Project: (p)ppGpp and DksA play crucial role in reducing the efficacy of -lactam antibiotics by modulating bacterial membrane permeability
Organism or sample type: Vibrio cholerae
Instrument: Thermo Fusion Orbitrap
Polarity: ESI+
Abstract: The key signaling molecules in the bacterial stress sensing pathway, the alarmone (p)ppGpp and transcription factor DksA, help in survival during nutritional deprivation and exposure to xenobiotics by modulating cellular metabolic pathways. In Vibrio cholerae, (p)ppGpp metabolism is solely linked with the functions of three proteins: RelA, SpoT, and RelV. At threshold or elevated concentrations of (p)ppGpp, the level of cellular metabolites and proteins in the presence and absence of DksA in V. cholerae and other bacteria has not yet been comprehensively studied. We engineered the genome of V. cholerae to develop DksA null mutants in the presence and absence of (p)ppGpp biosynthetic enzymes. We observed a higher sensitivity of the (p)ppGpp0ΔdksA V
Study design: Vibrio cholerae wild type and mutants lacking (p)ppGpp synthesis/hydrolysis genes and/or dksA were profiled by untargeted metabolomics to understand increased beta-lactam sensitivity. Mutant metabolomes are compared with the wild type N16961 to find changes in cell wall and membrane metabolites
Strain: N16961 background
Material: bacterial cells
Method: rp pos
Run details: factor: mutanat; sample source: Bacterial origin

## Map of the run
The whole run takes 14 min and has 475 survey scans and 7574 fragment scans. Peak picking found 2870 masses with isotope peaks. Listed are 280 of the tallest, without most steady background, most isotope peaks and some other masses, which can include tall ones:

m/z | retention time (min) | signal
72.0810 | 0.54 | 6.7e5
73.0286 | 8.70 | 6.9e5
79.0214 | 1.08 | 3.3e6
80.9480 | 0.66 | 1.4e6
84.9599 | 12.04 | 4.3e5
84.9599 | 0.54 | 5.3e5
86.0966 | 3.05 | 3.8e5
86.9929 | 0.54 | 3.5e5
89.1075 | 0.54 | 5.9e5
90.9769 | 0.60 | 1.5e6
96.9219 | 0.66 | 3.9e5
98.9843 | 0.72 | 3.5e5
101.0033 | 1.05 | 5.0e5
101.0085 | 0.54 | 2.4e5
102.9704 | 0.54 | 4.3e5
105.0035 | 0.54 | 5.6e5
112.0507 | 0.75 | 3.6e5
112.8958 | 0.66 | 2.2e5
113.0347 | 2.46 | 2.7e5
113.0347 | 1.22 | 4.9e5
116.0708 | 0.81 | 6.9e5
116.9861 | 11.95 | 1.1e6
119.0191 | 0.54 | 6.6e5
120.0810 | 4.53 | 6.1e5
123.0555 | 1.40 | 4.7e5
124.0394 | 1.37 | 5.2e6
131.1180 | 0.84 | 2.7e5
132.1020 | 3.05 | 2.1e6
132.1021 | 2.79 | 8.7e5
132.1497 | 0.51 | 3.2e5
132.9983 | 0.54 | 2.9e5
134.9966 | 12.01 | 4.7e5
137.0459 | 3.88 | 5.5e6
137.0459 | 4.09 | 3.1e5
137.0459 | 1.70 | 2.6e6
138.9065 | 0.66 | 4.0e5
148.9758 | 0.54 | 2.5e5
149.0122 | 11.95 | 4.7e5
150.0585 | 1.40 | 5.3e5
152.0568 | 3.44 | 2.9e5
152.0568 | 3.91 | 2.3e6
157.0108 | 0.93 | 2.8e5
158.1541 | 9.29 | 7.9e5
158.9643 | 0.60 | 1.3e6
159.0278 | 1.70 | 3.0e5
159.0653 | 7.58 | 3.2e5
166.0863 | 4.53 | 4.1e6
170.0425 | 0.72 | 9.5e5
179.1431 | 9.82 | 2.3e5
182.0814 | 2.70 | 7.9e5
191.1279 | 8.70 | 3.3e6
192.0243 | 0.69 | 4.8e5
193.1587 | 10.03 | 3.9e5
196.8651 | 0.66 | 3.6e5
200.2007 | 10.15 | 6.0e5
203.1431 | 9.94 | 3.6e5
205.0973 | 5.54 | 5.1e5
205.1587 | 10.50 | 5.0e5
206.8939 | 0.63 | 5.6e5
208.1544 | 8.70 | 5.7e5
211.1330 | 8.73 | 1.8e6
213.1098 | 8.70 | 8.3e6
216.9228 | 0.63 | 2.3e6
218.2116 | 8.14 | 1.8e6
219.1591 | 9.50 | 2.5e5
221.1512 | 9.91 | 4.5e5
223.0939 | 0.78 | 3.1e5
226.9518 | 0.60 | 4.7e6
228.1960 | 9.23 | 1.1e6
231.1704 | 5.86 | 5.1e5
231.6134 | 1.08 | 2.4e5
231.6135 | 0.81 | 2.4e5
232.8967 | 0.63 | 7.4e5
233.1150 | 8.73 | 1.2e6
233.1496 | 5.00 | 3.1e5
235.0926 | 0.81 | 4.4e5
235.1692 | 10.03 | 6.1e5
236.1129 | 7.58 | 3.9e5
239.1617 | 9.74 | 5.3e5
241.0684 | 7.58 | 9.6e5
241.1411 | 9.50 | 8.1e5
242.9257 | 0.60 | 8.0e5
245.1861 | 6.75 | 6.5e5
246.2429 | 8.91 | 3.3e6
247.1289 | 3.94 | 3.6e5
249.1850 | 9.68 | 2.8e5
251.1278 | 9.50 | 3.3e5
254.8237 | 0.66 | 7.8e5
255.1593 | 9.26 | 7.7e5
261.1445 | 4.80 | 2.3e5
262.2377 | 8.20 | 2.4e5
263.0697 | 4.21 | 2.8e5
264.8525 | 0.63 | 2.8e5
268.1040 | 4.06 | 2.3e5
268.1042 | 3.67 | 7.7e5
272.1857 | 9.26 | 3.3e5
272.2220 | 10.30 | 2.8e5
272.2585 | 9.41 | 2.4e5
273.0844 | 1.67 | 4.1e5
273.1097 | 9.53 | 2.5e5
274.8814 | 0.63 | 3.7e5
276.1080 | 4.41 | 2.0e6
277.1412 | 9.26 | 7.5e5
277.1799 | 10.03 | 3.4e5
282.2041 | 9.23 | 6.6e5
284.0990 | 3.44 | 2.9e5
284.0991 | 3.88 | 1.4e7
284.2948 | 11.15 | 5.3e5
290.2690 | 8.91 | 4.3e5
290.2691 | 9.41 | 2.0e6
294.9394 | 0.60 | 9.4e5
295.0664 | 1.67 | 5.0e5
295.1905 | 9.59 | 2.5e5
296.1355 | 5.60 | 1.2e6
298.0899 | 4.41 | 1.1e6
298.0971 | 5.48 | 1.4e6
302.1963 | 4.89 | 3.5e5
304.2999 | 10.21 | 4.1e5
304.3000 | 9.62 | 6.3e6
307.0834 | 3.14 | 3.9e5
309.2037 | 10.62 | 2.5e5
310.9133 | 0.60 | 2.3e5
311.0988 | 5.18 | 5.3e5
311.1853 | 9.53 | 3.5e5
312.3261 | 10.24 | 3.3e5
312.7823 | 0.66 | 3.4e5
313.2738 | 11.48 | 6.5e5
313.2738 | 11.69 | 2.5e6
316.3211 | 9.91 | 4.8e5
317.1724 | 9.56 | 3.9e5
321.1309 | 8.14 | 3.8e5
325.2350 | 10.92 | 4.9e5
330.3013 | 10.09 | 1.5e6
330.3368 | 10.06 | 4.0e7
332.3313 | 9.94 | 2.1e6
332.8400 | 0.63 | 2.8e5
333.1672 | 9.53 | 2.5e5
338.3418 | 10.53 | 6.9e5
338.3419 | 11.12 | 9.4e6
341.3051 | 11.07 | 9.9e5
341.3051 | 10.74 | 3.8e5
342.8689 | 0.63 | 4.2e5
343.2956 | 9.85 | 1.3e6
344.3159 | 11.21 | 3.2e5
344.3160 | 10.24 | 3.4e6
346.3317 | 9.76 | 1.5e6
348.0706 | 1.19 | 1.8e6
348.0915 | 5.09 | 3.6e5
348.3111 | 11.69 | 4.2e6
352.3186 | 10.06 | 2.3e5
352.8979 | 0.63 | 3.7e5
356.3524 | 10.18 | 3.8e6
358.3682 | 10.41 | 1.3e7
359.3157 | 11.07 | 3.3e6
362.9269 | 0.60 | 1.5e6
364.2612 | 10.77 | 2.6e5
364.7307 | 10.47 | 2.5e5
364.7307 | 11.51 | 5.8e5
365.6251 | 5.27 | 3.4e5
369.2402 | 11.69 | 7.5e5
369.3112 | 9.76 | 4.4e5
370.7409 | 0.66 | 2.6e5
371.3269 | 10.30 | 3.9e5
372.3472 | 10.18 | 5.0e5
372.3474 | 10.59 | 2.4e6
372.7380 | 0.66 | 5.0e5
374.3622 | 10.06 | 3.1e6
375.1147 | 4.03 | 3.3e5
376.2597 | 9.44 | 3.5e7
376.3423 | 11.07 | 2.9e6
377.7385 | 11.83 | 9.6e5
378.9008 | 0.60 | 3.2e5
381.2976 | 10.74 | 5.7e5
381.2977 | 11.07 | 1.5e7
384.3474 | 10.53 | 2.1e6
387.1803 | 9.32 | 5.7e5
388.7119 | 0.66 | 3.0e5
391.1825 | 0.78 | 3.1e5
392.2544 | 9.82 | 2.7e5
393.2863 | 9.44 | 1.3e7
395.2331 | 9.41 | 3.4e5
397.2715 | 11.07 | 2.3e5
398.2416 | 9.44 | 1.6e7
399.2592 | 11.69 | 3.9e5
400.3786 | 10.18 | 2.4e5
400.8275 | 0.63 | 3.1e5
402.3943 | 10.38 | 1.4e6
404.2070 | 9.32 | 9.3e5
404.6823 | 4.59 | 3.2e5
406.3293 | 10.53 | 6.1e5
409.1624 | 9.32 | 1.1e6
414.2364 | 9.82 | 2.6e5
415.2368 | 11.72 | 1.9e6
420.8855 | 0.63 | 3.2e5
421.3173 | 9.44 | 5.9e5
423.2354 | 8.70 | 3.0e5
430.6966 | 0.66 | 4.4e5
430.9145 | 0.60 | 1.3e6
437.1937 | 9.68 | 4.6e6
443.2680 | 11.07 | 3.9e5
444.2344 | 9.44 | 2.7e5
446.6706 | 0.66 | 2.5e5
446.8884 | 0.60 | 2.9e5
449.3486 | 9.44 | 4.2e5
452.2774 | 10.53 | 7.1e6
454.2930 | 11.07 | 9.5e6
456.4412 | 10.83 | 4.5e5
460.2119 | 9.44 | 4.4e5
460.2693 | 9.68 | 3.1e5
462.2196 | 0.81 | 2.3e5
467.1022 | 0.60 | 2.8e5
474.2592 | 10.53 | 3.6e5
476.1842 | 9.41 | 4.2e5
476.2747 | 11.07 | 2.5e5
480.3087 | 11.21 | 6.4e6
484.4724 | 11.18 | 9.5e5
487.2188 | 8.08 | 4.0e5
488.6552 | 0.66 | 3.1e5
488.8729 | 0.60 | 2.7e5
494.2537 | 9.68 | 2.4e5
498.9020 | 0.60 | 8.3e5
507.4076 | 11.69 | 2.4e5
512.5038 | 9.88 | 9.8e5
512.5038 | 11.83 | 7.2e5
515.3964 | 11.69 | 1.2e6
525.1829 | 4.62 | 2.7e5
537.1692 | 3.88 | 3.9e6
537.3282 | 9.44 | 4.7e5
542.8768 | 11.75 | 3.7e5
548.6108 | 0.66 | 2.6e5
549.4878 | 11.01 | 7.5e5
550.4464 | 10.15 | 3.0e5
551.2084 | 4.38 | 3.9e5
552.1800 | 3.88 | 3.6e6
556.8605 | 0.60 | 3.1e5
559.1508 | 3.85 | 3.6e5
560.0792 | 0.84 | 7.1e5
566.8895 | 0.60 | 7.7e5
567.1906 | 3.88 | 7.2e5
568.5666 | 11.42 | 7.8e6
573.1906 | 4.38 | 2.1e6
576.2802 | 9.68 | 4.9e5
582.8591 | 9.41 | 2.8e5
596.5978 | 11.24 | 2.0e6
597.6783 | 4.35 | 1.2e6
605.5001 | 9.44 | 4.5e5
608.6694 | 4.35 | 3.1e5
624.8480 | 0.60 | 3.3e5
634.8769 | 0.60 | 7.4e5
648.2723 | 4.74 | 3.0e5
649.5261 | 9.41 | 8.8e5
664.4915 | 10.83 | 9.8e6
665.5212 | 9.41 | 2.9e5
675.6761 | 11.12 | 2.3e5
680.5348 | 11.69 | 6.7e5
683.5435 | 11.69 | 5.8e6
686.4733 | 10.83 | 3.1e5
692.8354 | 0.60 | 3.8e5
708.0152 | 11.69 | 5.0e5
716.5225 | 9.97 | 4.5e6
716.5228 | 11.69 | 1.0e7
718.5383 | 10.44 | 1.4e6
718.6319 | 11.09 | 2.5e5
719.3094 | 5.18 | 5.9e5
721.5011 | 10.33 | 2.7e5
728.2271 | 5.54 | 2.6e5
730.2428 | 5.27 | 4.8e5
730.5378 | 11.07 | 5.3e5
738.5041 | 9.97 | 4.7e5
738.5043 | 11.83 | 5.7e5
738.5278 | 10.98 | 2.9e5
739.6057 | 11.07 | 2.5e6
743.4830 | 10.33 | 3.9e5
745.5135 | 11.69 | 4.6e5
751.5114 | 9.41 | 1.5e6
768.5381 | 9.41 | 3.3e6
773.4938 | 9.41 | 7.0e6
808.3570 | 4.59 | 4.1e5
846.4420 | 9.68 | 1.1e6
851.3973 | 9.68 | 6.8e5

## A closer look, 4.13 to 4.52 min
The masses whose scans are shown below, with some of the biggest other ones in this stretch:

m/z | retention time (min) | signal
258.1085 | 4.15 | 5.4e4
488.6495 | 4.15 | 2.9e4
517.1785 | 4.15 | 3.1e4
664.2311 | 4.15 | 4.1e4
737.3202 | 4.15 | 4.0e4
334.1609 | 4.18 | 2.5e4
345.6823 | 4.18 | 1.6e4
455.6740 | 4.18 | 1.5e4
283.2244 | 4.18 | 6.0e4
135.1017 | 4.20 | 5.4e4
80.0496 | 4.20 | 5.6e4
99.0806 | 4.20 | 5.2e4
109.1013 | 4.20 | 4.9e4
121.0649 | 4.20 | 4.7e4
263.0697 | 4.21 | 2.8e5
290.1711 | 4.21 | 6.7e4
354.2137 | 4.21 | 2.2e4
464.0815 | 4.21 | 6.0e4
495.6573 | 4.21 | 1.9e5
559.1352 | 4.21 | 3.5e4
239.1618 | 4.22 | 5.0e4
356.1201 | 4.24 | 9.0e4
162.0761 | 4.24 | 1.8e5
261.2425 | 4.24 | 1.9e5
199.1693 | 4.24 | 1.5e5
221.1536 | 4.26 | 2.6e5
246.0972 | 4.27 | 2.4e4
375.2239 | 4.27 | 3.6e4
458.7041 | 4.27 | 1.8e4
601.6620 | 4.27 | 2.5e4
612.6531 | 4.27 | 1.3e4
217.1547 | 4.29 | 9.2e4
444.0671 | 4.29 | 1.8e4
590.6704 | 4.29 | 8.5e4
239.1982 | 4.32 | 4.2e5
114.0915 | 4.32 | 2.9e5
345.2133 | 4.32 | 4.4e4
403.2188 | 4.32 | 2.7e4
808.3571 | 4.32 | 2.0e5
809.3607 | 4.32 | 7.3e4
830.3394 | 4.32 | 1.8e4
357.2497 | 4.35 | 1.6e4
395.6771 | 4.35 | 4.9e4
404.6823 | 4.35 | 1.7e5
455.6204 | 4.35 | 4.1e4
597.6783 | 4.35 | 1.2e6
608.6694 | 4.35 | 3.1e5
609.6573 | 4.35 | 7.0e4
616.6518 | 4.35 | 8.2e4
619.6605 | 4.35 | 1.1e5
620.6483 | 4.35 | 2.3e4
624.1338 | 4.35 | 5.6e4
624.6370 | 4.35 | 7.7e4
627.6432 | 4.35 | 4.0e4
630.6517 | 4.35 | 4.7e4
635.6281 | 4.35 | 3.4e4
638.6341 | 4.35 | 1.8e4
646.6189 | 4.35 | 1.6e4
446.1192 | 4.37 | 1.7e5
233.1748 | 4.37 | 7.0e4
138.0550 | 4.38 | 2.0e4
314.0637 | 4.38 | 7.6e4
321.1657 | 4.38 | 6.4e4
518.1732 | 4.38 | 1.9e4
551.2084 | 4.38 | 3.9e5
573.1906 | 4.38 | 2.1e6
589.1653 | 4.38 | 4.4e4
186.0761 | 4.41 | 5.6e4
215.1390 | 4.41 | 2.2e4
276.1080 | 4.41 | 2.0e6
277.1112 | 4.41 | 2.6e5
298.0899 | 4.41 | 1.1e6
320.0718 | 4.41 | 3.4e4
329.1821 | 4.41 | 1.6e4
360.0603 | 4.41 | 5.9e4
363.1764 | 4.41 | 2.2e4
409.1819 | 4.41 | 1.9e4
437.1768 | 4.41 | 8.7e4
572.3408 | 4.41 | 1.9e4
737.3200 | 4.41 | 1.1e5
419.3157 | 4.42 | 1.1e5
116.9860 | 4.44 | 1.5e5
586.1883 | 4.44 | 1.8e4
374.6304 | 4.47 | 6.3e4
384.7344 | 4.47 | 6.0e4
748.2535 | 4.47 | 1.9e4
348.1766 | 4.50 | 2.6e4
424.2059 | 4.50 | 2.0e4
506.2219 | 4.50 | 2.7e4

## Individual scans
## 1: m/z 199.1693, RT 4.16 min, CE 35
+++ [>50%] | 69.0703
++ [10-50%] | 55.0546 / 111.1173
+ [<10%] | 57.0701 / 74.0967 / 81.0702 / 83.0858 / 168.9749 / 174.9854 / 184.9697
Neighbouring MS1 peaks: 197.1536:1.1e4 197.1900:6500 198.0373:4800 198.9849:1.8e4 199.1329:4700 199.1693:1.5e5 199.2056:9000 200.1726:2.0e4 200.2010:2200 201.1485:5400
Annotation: The ion is C12H23O2+. Estimated probability 1.00.
Annotated peaks: 55.0546 C4H7+; 57.0701 C4H9+; 69.0703 C5H9+; 83.0858 C6H11+; 111.1173 C8H15+ (C4H8O2 lost)

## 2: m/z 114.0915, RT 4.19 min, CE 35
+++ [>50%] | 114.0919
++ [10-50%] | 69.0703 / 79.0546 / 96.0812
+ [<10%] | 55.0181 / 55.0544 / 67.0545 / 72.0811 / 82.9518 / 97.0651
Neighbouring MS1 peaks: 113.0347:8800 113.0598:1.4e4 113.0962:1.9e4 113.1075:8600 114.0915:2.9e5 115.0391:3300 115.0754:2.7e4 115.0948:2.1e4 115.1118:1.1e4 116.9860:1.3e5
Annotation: The ion is C6H12NO+. Estimated probability 1.00.
Annotated peaks: 55.0181 C3H3O+ (C3H9N lost); 55.0544 C4H7+ (C2H5NO lost); 67.0545 C5H7+ (CH5NO lost); 69.0703 C5H9+ (CH3NO lost); 72.0811 C4H10N+ (C2H2O lost); 79.0546 C6H7+ (H2O + NH3 lost); 96.0812 C6H10N+ (H2O lost); 97.0651 C6H9O+ (NH3 lost); 114.0919 precursor

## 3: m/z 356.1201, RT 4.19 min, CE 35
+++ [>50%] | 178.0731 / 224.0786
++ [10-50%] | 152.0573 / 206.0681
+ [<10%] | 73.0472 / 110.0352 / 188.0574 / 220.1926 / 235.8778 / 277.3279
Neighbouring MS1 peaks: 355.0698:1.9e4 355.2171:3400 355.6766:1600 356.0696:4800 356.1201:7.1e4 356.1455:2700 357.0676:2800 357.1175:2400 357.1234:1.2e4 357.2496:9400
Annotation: Ion C13H18N5O7+, likely [M+H]+ of C13H17N5O7; structure open. Estimated probability 0.99. Likely class: Purine nucleosides.
Ranked candidates for C13H17N5O7 [M+H]+: CC(Nc1nc(O)c2ncn(C3OC(CO)C(O)C3O)c2n1)C(=O)O (0.24); O=C(O)CCNc1nc2c(ncn2C2OC(CO)C(O)C2O)c(=O)[nH]1 (0.04); CC(=O)C(O)Nc1nc2c(ncn2C2OC(CO)C(O)C2O)c(=O)[nH]1 (in silico) (0.04); none of these (0.68)
Annotated peaks: 152.0573 C5H6N5O+; 178.0731 C7H8N5O+; 188.0574 C8H6N5O+; 206.0681 C8H8N5O2+; 224.0786 C8H10N5O3+

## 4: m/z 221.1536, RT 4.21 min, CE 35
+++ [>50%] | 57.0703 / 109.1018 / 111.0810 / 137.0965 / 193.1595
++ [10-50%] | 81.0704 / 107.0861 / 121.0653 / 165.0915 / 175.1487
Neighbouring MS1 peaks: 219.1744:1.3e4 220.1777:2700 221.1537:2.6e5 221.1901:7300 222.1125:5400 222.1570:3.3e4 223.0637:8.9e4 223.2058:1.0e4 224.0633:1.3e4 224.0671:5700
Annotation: The ion is C14H21O2+. Estimated probability 1.00.
Annotated peaks: 57.0703 C4H9+; 81.0704 C6H9+; 107.0861 C8H11+; 109.1018 C8H13+; 111.0810 C7H11O+; 121.0653 C8H9O+; 137.0965 C9H13O+ (C5H8O lost); 165.0915 C10H13O2+ (C4H8 lost); 175.1487 C13H19+ (CH2O2 lost); 193.1595 C13H21O+ (CO lost)

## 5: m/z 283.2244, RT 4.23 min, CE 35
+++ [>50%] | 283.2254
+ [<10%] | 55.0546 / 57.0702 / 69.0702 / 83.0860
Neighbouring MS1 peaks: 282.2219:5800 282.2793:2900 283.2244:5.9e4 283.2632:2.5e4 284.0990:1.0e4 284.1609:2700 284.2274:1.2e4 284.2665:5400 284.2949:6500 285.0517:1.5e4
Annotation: Ion C15H32NaO3+, likely [M+Na]+ of C15H32O3; structure open. Estimated probability 0.90. Likely class: Organooxygen compounds. Another ion of the same compound would help confirm this.
Annotated peaks: 55.0546 C4H7+; 57.0702 C4H9+; 69.0702 C5H9+; 83.0860 C6H11+; 283.2254 precursor

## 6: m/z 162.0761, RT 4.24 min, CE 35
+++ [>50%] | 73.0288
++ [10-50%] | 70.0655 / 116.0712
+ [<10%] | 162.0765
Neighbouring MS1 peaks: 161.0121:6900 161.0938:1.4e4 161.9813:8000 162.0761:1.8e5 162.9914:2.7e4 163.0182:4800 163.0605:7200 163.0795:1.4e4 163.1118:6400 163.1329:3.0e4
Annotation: The ion is C6H12NO4+. Estimated probability 0.99.
Annotated peaks: 70.0655 C4H8N+ (C2H4O4 lost); 73.0288 C3H5O2+ (C3H7NO2 lost); 116.0712 C5H10NO2+ (CH2O2 lost); 162.0765 precursor

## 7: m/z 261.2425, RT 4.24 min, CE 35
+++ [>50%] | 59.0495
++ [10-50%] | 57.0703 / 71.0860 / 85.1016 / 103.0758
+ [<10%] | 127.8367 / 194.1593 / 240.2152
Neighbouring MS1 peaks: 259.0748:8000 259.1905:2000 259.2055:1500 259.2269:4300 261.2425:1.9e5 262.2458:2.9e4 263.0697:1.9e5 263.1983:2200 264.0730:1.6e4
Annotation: Ion C15H33O3+, likely [M+H]+ of C15H32O3; structure open. Estimated probability 0.97. Likely class: Organooxygen compounds.
Ranked candidates for C15H32O3 [M+H]+: 1-[2-(2-methoxyethoxy)ethoxy]decane, CCCCCCCCCCOCCOCCOC (0.45); none of these (0.55)
Annotated peaks: 57.0703 C4H9+; 59.0495 C3H7O+; 71.0860 C5H11+; 85.1016 C6H13+; 103.0758 C5H11O2+

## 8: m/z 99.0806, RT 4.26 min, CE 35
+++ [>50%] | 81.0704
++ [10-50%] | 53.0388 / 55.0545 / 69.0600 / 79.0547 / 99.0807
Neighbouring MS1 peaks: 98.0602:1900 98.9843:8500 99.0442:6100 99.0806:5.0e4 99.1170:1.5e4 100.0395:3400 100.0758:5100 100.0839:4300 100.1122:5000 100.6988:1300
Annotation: Ion C6H11O+, likely [M+H]+ of C6H10O; structure open. Estimated probability 0.77.
Ranked candidates for C6H10O [M+H]+: Cyclohexanone, O=C1CCCCC1 (0.21); 3-methylcyclopentanone, CC1CCC(=O)C1 (0.08); 4-hexen-3-one, CC=CC(=O)CC (0.07); none of these (0.64)
Annotated peaks: 53.0388 C4H5+ (C2H6O lost); 55.0545 C4H7+ (C2H4O lost); 81.0704 C6H9+ (H2O lost); 99.0807 precursor

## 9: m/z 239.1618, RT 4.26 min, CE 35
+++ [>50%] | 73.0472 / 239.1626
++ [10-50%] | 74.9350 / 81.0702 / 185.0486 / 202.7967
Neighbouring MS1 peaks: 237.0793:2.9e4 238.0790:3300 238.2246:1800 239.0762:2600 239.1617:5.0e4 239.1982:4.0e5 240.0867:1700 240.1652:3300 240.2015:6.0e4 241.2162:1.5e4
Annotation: Likely siloxane background ion. A better scan would help confirm this. Estimated probability 0.93. The spectrum may be mixed.

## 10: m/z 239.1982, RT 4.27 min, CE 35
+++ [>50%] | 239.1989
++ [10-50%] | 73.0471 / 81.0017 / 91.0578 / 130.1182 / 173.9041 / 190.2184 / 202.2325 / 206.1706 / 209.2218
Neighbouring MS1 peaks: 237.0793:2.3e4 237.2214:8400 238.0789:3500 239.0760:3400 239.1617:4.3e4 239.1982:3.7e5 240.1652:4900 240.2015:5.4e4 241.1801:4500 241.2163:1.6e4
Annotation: Likely siloxane background ion. A better scan would help confirm this. Estimated probability 0.93.

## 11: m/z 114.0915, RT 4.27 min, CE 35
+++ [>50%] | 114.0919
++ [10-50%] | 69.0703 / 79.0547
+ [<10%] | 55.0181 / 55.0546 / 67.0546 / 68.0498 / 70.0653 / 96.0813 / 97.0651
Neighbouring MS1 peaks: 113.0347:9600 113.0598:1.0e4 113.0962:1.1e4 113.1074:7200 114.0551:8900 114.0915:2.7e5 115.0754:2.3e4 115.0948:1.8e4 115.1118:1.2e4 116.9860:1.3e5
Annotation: The ion is C6H12NO+. Estimated probability 1.00.
Annotated peaks: 55.0181 C3H3O+ (C3H9N lost); 55.0546 C4H7+ (C2H5NO lost); 67.0546 C5H7+ (CH5NO lost); 68.0498 C4H6N+ (C2H6O lost); 69.0703 C5H9+ (CH3NO lost); 70.0653 C4H8N+ (C2H4O lost); 79.0547 C6H7+ (H2O + NH3 lost); 96.0813 C6H10N+ (H2O lost); 97.0651 C6H9O+ (NH3 lost); 114.0919 precursor

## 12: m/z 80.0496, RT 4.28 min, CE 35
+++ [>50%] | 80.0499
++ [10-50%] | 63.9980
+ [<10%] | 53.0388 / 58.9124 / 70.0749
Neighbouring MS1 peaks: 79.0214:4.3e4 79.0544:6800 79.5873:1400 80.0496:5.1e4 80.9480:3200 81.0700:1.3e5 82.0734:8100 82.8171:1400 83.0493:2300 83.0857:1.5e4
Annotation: Ion formula probably C5H6N+.

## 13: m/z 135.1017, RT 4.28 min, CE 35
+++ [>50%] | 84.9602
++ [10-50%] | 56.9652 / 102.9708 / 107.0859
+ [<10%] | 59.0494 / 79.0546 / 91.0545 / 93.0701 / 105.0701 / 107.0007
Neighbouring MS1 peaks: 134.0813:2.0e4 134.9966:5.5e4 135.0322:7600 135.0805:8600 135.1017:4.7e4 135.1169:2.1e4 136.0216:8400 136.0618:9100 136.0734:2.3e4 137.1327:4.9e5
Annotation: Ion formula probably C6H15O3+. Some main peaks are unassigned, so the spectrum may be mixed. The spectrum may be mixed.

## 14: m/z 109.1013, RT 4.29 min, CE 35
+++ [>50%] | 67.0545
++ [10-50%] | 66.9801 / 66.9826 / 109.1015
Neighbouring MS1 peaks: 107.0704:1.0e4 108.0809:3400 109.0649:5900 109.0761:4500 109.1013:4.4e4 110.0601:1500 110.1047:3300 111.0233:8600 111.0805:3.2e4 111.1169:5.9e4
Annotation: The ion is C8H13+. Possibly formed in the source. Estimated probability 0.91.
Annotated peaks: 67.0545 C5H7+ (C3H6 lost); 109.1015 precursor

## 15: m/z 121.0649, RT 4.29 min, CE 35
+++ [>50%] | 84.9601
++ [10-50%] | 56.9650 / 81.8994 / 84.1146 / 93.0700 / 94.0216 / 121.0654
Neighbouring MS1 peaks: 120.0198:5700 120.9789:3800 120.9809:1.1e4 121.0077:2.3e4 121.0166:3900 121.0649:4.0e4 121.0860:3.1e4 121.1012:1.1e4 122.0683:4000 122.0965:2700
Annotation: The ion is C8H9O+. Possibly formed in the source. Some main peaks are unassigned, so the spectrum may be mixed. The spectrum may be mixed.

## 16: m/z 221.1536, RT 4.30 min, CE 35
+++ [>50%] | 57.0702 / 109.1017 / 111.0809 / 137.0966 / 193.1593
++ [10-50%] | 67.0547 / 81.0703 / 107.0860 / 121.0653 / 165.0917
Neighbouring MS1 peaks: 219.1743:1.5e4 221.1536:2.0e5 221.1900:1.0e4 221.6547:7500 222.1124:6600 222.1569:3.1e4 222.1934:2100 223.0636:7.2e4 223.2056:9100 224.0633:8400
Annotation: Possibly a dimer of the ion at 111.0809. Losses from the precursor: CO to 193.1593, C4H8 to 165.0917. Small ions: 137.0966 C9H13O+, 121.0653 C8H9O+, 111.0809 C7H11O+, 109.1017 C8H13+, 107.0860 C8H11+, 81.0703 C6H9+, 67.0547 C5H7+, 57.0702 C4H9+. No formula scored well. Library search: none.

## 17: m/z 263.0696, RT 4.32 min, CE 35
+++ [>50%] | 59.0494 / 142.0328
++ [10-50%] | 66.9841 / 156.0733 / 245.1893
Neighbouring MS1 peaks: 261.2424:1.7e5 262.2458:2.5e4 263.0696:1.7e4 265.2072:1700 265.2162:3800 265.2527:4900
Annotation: The ion is C9H15N2O5S+. Estimated probability 0.97. Likely class: Carboxylic acids and derivatives. A better scan would help confirm this.
Ranked candidates for C9H16N2O6S [M+H-H2O]+: O=C(O)CCC(O)NC(CS)C(=O)NCC(=O)O (in silico) (0.14); none of these (0.86)
Annotated peaks: 59.0494 C3H7O+; 142.0328 C6H8NOS+

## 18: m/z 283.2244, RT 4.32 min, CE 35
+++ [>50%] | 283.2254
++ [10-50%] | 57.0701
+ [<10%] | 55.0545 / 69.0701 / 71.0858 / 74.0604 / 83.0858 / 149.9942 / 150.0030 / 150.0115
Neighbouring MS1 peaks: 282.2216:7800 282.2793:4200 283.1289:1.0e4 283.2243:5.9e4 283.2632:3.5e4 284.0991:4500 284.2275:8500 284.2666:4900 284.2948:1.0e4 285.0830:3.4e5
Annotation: Ion C15H32NaO3+, likely [M+Na]+ of C15H32O3; structure open. Another ion of the same compound would help confirm this. Estimated probability 0.90.
Annotated peaks: 55.0545 C4H7+; 57.0701 C4H9+; 69.0701 C5H9+; 71.0858 C5H11+; 83.0858 C6H11+; 283.2254 precursor

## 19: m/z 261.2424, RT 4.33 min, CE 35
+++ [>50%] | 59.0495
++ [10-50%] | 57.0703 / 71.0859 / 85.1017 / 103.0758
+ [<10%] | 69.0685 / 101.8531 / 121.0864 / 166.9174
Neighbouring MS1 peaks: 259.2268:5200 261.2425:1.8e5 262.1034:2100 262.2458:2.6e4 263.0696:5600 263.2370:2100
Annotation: Ion C15H33O3+, likely [M+H]+ of C15H32O3; structure open. Estimated probability 0.97. Likely class: Organooxygen compounds.
Ranked candidates for C15H32O3 [M+H]+: 1-[2-(2-methoxyethoxy)ethoxy]decane, CCCCCCCCCCOCCOCCOC (0.45); none of these (0.55)
Annotated peaks: 57.0703 C4H9+; 59.0495 C3H7O+; 71.0859 C5H11+; 85.1017 C6H13+; 103.0758 C5H11O2+

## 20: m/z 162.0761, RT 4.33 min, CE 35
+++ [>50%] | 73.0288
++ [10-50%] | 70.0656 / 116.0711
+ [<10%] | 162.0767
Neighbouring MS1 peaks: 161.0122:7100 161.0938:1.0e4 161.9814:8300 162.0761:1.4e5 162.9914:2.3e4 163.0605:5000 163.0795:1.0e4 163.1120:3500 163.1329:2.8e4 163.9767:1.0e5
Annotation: The ion is C6H12NO4+. Estimated probability 0.99.
Annotated peaks: 70.0656 C4H8N+ (C2H4O4 lost); 73.0288 C3H5O2+ (C3H7NO2 lost); 116.0711 C5H10NO2+ (CH2O2 lost); 162.0767 precursor

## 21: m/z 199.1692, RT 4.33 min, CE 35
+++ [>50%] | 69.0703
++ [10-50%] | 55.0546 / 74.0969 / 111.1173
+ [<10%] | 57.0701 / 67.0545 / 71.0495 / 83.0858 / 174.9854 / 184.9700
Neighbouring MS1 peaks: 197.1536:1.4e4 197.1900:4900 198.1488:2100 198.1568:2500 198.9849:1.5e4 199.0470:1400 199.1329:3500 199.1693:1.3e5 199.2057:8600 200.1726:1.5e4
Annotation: The ion is C12H23O2+. Estimated probability 1.00.
Annotated peaks: 55.0546 C4H7+; 57.0701 C4H9+; 67.0545 C5H7+; 69.0703 C5H9+; 83.0858 C6H11+; 111.1173 C8H15+ (C4H8O2 lost)

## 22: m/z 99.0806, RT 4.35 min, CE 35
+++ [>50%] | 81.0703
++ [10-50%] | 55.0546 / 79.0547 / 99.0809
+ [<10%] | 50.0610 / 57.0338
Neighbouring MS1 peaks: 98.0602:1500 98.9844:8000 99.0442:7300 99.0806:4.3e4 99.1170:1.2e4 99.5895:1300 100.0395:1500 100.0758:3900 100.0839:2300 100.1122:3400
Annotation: The ion is C6H11O+. Estimated probability 1.00.
Ranked candidates for C6H10O [M+H]+: Cyclohexanone, O=C1CCCCC1 (0.11); spiro[2.3]hexan-6-ol, OC1CCC12CC2 (0.04); none of these (0.85)
Annotated peaks: 55.0546 C4H7+ (C2H4O lost); 57.0338 C3H5O+ (C3H6 lost); 81.0703 C6H9+ (H2O lost); 99.0809 precursor

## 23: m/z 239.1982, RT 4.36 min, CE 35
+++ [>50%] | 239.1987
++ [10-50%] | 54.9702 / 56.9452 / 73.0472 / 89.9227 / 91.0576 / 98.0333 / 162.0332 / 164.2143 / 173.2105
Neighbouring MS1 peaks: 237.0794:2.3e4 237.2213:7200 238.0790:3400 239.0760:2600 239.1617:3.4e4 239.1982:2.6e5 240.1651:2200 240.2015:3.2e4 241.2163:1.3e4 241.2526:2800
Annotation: Likely siloxane background ion. A better scan would help confirm this. Estimated probability 0.93.

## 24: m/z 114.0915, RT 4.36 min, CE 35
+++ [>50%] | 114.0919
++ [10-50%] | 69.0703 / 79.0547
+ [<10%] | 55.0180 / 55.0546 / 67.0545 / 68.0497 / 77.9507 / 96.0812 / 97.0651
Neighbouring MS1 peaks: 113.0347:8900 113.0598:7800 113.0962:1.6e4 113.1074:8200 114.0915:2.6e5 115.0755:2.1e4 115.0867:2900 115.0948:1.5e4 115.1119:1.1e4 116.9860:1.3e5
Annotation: The ion is C6H12NO+. Estimated probability 1.00.
Annotated peaks: 55.0180 C3H3O+ (C3H9N lost); 55.0546 C4H7+ (C2H5NO lost); 67.0545 C5H7+ (CH5NO lost); 68.0497 C4H6N+ (C2H6O lost); 69.0703 C5H9+ (CH3NO lost); 79.0547 C6H7+ (H2O + NH3 lost); 96.0812 C6H10N+ (H2O lost); 97.0651 C6H9O+ (NH3 lost); 114.0919 precursor

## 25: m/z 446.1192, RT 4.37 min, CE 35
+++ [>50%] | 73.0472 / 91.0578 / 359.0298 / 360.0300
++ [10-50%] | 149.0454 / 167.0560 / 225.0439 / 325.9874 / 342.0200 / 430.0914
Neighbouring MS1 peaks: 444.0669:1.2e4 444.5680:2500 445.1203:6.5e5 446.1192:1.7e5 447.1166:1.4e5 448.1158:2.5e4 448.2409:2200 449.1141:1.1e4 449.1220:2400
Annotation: Likely siloxane background ion. Estimated probability 0.95.

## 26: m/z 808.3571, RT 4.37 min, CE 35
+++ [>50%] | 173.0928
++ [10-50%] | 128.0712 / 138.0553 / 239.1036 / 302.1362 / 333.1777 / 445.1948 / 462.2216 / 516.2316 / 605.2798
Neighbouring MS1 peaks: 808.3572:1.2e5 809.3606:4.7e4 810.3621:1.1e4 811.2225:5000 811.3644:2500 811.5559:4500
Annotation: [M+H]+ of C32H53N7O17; a weak lead is CC(=O)NC1C(O)OC(CO)C(O)C1OC(C)C(=O)NC(C)C(=O)NC(CCC(=O)NC(CCCC(N)C(=O)O)C(=O)NC(C)C(=O)NC(C)C(=O)O)C(=O)O or something close to it. Estimated probability 0.63.
Annotated peaks: 128.0712 C6H10NO2+; 138.0553 C7H8NO2+; 173.0928 C7H13N2O3+; 239.1036 C11H15N2O4+; 302.1362 C12H20N3O6+; 333.1777 C13H25N4O6+

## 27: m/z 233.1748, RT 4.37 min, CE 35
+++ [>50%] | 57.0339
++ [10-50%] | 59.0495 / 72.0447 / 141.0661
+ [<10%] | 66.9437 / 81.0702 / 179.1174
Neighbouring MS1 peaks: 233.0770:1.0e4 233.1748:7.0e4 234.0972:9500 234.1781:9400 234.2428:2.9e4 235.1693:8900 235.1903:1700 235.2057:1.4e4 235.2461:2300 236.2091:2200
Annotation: The ion is C12H25O4+. Estimated probability 0.92.
Annotated peaks: 57.0339 C3H5O+; 59.0495 C3H7O+; 81.0702 C6H9+

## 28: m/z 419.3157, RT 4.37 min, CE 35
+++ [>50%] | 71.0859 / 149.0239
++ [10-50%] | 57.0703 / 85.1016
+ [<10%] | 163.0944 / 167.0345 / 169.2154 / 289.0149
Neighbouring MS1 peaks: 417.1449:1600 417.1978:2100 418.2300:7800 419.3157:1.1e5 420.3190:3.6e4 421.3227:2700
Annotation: Ion C26H43O4+; neutral C26H42O4, RDBE 6; structure open.
Annotated peaks: 57.0703 C4H9+; 71.0859 C5H11+; 85.1016 C6H13+; 149.0239 C8H5O3+; 167.0345 C8H7O4+

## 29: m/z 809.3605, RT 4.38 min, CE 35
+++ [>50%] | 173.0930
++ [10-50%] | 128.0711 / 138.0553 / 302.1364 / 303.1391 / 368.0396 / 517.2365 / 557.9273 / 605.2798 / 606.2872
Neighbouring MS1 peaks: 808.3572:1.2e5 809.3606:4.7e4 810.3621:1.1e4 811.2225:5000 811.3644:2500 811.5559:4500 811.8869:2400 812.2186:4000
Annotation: [M+H]+ of C32H53N7O17; a weak lead is CC(=O)NC1C(O)OC(CO)C(O)C1OC(C)C(=O)NC(C)C(=O)NC(CCC(=O)NC(CCCC(N)C(=O)O)C(=O)NC(C)C(=O)NC(C)C(=O)O)C(=O)O or something close to it. What was isolated is the M+1 isotope of that ion. Estimated probability 0.57.

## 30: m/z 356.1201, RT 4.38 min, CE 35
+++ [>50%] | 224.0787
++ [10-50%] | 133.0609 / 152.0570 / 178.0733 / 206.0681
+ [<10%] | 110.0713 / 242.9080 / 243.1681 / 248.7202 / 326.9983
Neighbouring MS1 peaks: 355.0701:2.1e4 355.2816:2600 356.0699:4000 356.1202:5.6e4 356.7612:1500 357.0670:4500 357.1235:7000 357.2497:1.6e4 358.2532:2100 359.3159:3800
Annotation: Ion C13H18N5O7+, likely [M+H]+ of C13H17N5O7; structure open. Estimated probability 0.97.
Annotated peaks: 110.0713 C5H8N3+; 133.0609 C4H9N2O3+; 178.0733 C7H8N5O+; 206.0681 C8H8N5O2+; 224.0787 C8H10N5O3+

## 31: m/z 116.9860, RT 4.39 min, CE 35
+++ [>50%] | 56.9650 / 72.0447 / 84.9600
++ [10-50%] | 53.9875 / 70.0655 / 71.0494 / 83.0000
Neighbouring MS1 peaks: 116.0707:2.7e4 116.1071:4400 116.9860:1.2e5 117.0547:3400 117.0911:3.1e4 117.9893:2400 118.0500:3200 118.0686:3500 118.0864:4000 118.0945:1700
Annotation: Likely inorganic or metal-containing ion. A better scan would help confirm this. Estimated probability 0.78.

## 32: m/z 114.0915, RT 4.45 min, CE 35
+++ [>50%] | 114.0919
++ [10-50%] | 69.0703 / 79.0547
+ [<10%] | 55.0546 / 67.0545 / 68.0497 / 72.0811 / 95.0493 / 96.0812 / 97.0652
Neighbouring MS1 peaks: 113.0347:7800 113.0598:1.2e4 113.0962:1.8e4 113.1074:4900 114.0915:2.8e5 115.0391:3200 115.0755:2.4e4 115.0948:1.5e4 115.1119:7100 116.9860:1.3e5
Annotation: The ion is C6H12NO+. Estimated probability 1.00.
Annotated peaks: 55.0546 C4H7+ (C2H5NO lost); 67.0545 C5H7+ (CH5NO lost); 68.0497 C4H6N+ (C2H6O lost); 69.0703 C5H9+ (CH3NO lost); 72.0811 C4H10N+ (C2H2O lost); 79.0547 C6H7+ (H2O + NH3 lost); 96.0812 C6H10N+ (H2O lost); 97.0652 C6H9O+ (NH3 lost); 114.0919 precursor

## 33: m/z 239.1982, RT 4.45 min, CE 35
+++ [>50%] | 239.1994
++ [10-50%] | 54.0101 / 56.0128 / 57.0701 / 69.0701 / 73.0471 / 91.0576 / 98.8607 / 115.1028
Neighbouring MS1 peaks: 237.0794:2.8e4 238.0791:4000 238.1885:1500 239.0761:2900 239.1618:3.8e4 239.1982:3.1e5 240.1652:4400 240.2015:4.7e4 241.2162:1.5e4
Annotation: The ion is C13H28NaO2+. Another ion of the same compound would help confirm this.

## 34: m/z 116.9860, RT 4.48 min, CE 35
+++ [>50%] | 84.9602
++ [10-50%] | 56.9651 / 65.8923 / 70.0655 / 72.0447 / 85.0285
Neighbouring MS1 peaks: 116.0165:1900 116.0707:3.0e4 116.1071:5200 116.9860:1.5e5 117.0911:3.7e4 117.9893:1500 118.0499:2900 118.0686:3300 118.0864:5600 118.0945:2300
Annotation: Likely inorganic or metal-containing ion. A better scan would help confirm this. Estimated probability 0.78.

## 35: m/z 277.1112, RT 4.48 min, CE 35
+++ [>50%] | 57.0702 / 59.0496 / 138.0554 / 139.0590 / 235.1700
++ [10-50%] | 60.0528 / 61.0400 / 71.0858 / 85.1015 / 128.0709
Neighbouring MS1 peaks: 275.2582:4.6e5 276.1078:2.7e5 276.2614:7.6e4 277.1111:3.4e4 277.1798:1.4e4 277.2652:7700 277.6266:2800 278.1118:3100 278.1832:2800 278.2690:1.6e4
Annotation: The ion is C11H18NO7+. Estimated probability 0.98. Likely class: Organooxygen compounds. What was isolated is the M+1 isotope of that ion.

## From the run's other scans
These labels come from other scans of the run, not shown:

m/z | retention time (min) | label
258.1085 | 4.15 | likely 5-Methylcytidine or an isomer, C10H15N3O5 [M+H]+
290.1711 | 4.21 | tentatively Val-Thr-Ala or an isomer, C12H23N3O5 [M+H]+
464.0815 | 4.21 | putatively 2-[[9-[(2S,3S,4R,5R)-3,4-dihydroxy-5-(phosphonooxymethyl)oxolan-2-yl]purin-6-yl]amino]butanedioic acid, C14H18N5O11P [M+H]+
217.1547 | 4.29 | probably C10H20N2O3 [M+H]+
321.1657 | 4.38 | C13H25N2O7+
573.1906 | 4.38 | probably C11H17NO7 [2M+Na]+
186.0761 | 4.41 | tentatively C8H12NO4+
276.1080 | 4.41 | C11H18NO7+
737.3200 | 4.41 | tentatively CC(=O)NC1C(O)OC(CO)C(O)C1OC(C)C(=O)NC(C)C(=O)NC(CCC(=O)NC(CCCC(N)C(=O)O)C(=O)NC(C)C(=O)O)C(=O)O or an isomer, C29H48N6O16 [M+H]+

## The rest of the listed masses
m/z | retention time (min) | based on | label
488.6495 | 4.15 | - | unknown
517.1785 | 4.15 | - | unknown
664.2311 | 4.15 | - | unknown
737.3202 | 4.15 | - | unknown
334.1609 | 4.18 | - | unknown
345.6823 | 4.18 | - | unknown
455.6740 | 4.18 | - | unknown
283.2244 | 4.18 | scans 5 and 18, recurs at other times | probably C15H32O3 [M+Na]+ (perhaps background, or a peak's tail)
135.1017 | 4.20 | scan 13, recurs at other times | tentatively C6H15O3+ (the spectrum may be mixed) (perhaps background, or a peak's tail)
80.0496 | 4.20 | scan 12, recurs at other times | tentatively C5H6N+ (perhaps background, or a peak's tail)
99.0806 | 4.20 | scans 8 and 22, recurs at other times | probably C6H10O [M+H]+ (perhaps background, or a peak's tail)
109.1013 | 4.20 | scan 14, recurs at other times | C8H13+ (perhaps background, or a peak's tail)
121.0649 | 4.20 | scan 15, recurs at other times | probably C8H9O+ (the spectrum may be mixed) (perhaps background, or a peak's tail)
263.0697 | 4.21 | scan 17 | probably C9H15N2O5S+
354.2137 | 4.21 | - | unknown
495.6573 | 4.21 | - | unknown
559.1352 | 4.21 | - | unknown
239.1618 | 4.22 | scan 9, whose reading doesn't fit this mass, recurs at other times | unknown (perhaps background, or a peak's tail)
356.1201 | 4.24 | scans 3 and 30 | probably C13H17N5O7 [M+H]+
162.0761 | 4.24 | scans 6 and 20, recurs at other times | C6H12NO4+ (perhaps background, or a peak's tail)
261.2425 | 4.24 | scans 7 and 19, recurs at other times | probably C15H32O3 [M+H]+ (perhaps background, or a peak's tail)
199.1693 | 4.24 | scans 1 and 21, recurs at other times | C12H23O2+ (perhaps background, or a peak's tail)
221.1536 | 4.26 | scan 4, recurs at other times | C14H21O2+ (perhaps background, or a peak's tail)
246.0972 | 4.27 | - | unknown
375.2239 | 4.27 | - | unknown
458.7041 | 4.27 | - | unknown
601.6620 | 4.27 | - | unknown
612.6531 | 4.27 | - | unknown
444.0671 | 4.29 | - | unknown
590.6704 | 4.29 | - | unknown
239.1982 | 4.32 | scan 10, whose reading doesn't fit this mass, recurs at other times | unknown (perhaps background, or a peak's tail)
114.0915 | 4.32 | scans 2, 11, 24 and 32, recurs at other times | C6H12NO+ (perhaps background, or a peak's tail)
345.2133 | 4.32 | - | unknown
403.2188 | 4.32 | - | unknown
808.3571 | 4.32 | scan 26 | tentatively CC(=O)NC1C(O)OC(CO)C(O)C1OC(C)C(=O)NC(C)C(=O)NC(CCC(=O)NC(CCCC(N)C(=O)O)C(=O)NC(C)C(=O)NC(C)C(=O)O)C(=O)O or an isomer, C32H53N7O17 [M+H]+
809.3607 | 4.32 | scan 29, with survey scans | probably an isotope peak of 808.3571
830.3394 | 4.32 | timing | probably [M+Na]+ of the molecule that gives 808.3571 (C32H53N7O17)
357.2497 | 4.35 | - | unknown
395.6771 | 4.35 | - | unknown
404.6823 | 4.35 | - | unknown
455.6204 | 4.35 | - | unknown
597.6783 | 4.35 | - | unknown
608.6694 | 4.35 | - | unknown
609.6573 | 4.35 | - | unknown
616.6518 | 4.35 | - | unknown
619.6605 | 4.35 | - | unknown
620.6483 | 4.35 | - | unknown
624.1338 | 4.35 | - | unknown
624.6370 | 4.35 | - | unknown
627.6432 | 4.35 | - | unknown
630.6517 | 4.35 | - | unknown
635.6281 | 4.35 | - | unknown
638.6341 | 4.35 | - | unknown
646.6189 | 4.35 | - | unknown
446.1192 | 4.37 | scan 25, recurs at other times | probably a siloxane background ion (perhaps background, or a peak's tail)
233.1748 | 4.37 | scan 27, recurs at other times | C12H25O4+ (perhaps background, or a peak's tail)
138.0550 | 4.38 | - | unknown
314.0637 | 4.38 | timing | probably [M+K]+ of the molecule that gives 573.1906 (C11H17NO7)
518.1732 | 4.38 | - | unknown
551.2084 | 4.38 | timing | probably [2M+H]+ of the molecule that gives 573.1906 (C11H17NO7)
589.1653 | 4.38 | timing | probably [2M+K]+ of the molecule that gives 573.1906 (C11H17NO7)
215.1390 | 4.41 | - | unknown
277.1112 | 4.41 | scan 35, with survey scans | probably an isotope peak of 276.1080
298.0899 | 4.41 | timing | probably [M+Na]+ of the molecule that gives 276.1080 (C11H17NO7)
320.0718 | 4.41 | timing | probably [M+2Na-H]+ of the molecule that gives 276.1080 (C11H17NO7)
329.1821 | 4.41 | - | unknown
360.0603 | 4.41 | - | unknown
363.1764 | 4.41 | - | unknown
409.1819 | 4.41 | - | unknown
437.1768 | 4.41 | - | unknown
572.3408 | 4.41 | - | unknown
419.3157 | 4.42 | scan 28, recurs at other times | C26H43O4+ (perhaps background, or a peak's tail)
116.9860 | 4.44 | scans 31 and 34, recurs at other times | probably an inorganic or metal-containing ion (perhaps background, or a peak's tail)
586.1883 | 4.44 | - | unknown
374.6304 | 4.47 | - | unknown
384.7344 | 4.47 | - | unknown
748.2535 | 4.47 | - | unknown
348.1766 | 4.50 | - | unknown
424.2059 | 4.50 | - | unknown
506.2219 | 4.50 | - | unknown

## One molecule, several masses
- At 4.32 min, 2 masses probably come from one molecule, tentatively CC(=O)NC1C(O)OC(CO)C(O)C1OC(C)C(=O)NC(C)C(=O)NC(CCC(=O)NC(CCCC(N)C(=O)O)C(=O)NC(C)C(=O)NC(C)C(=O)O)C(=O)O or an isomer (C32H53N7O17): 808.3571 [M+H]+ and 830.3394 [M+Na]+.
- At 4.38 min, 4 masses probably come from one molecule, C11H17NO7: 573.1906 [2M+Na]+, 314.0637 [M+K]+, 551.2084 [2M+H]+ and 589.1653 [2M+K]+.
- At 4.41 min, 3 masses probably come from one molecule, C11H17NO7: 276.1080 [M+H]+, 298.0899 [M+Na]+ and 320.0718 [M+2Na-H]+.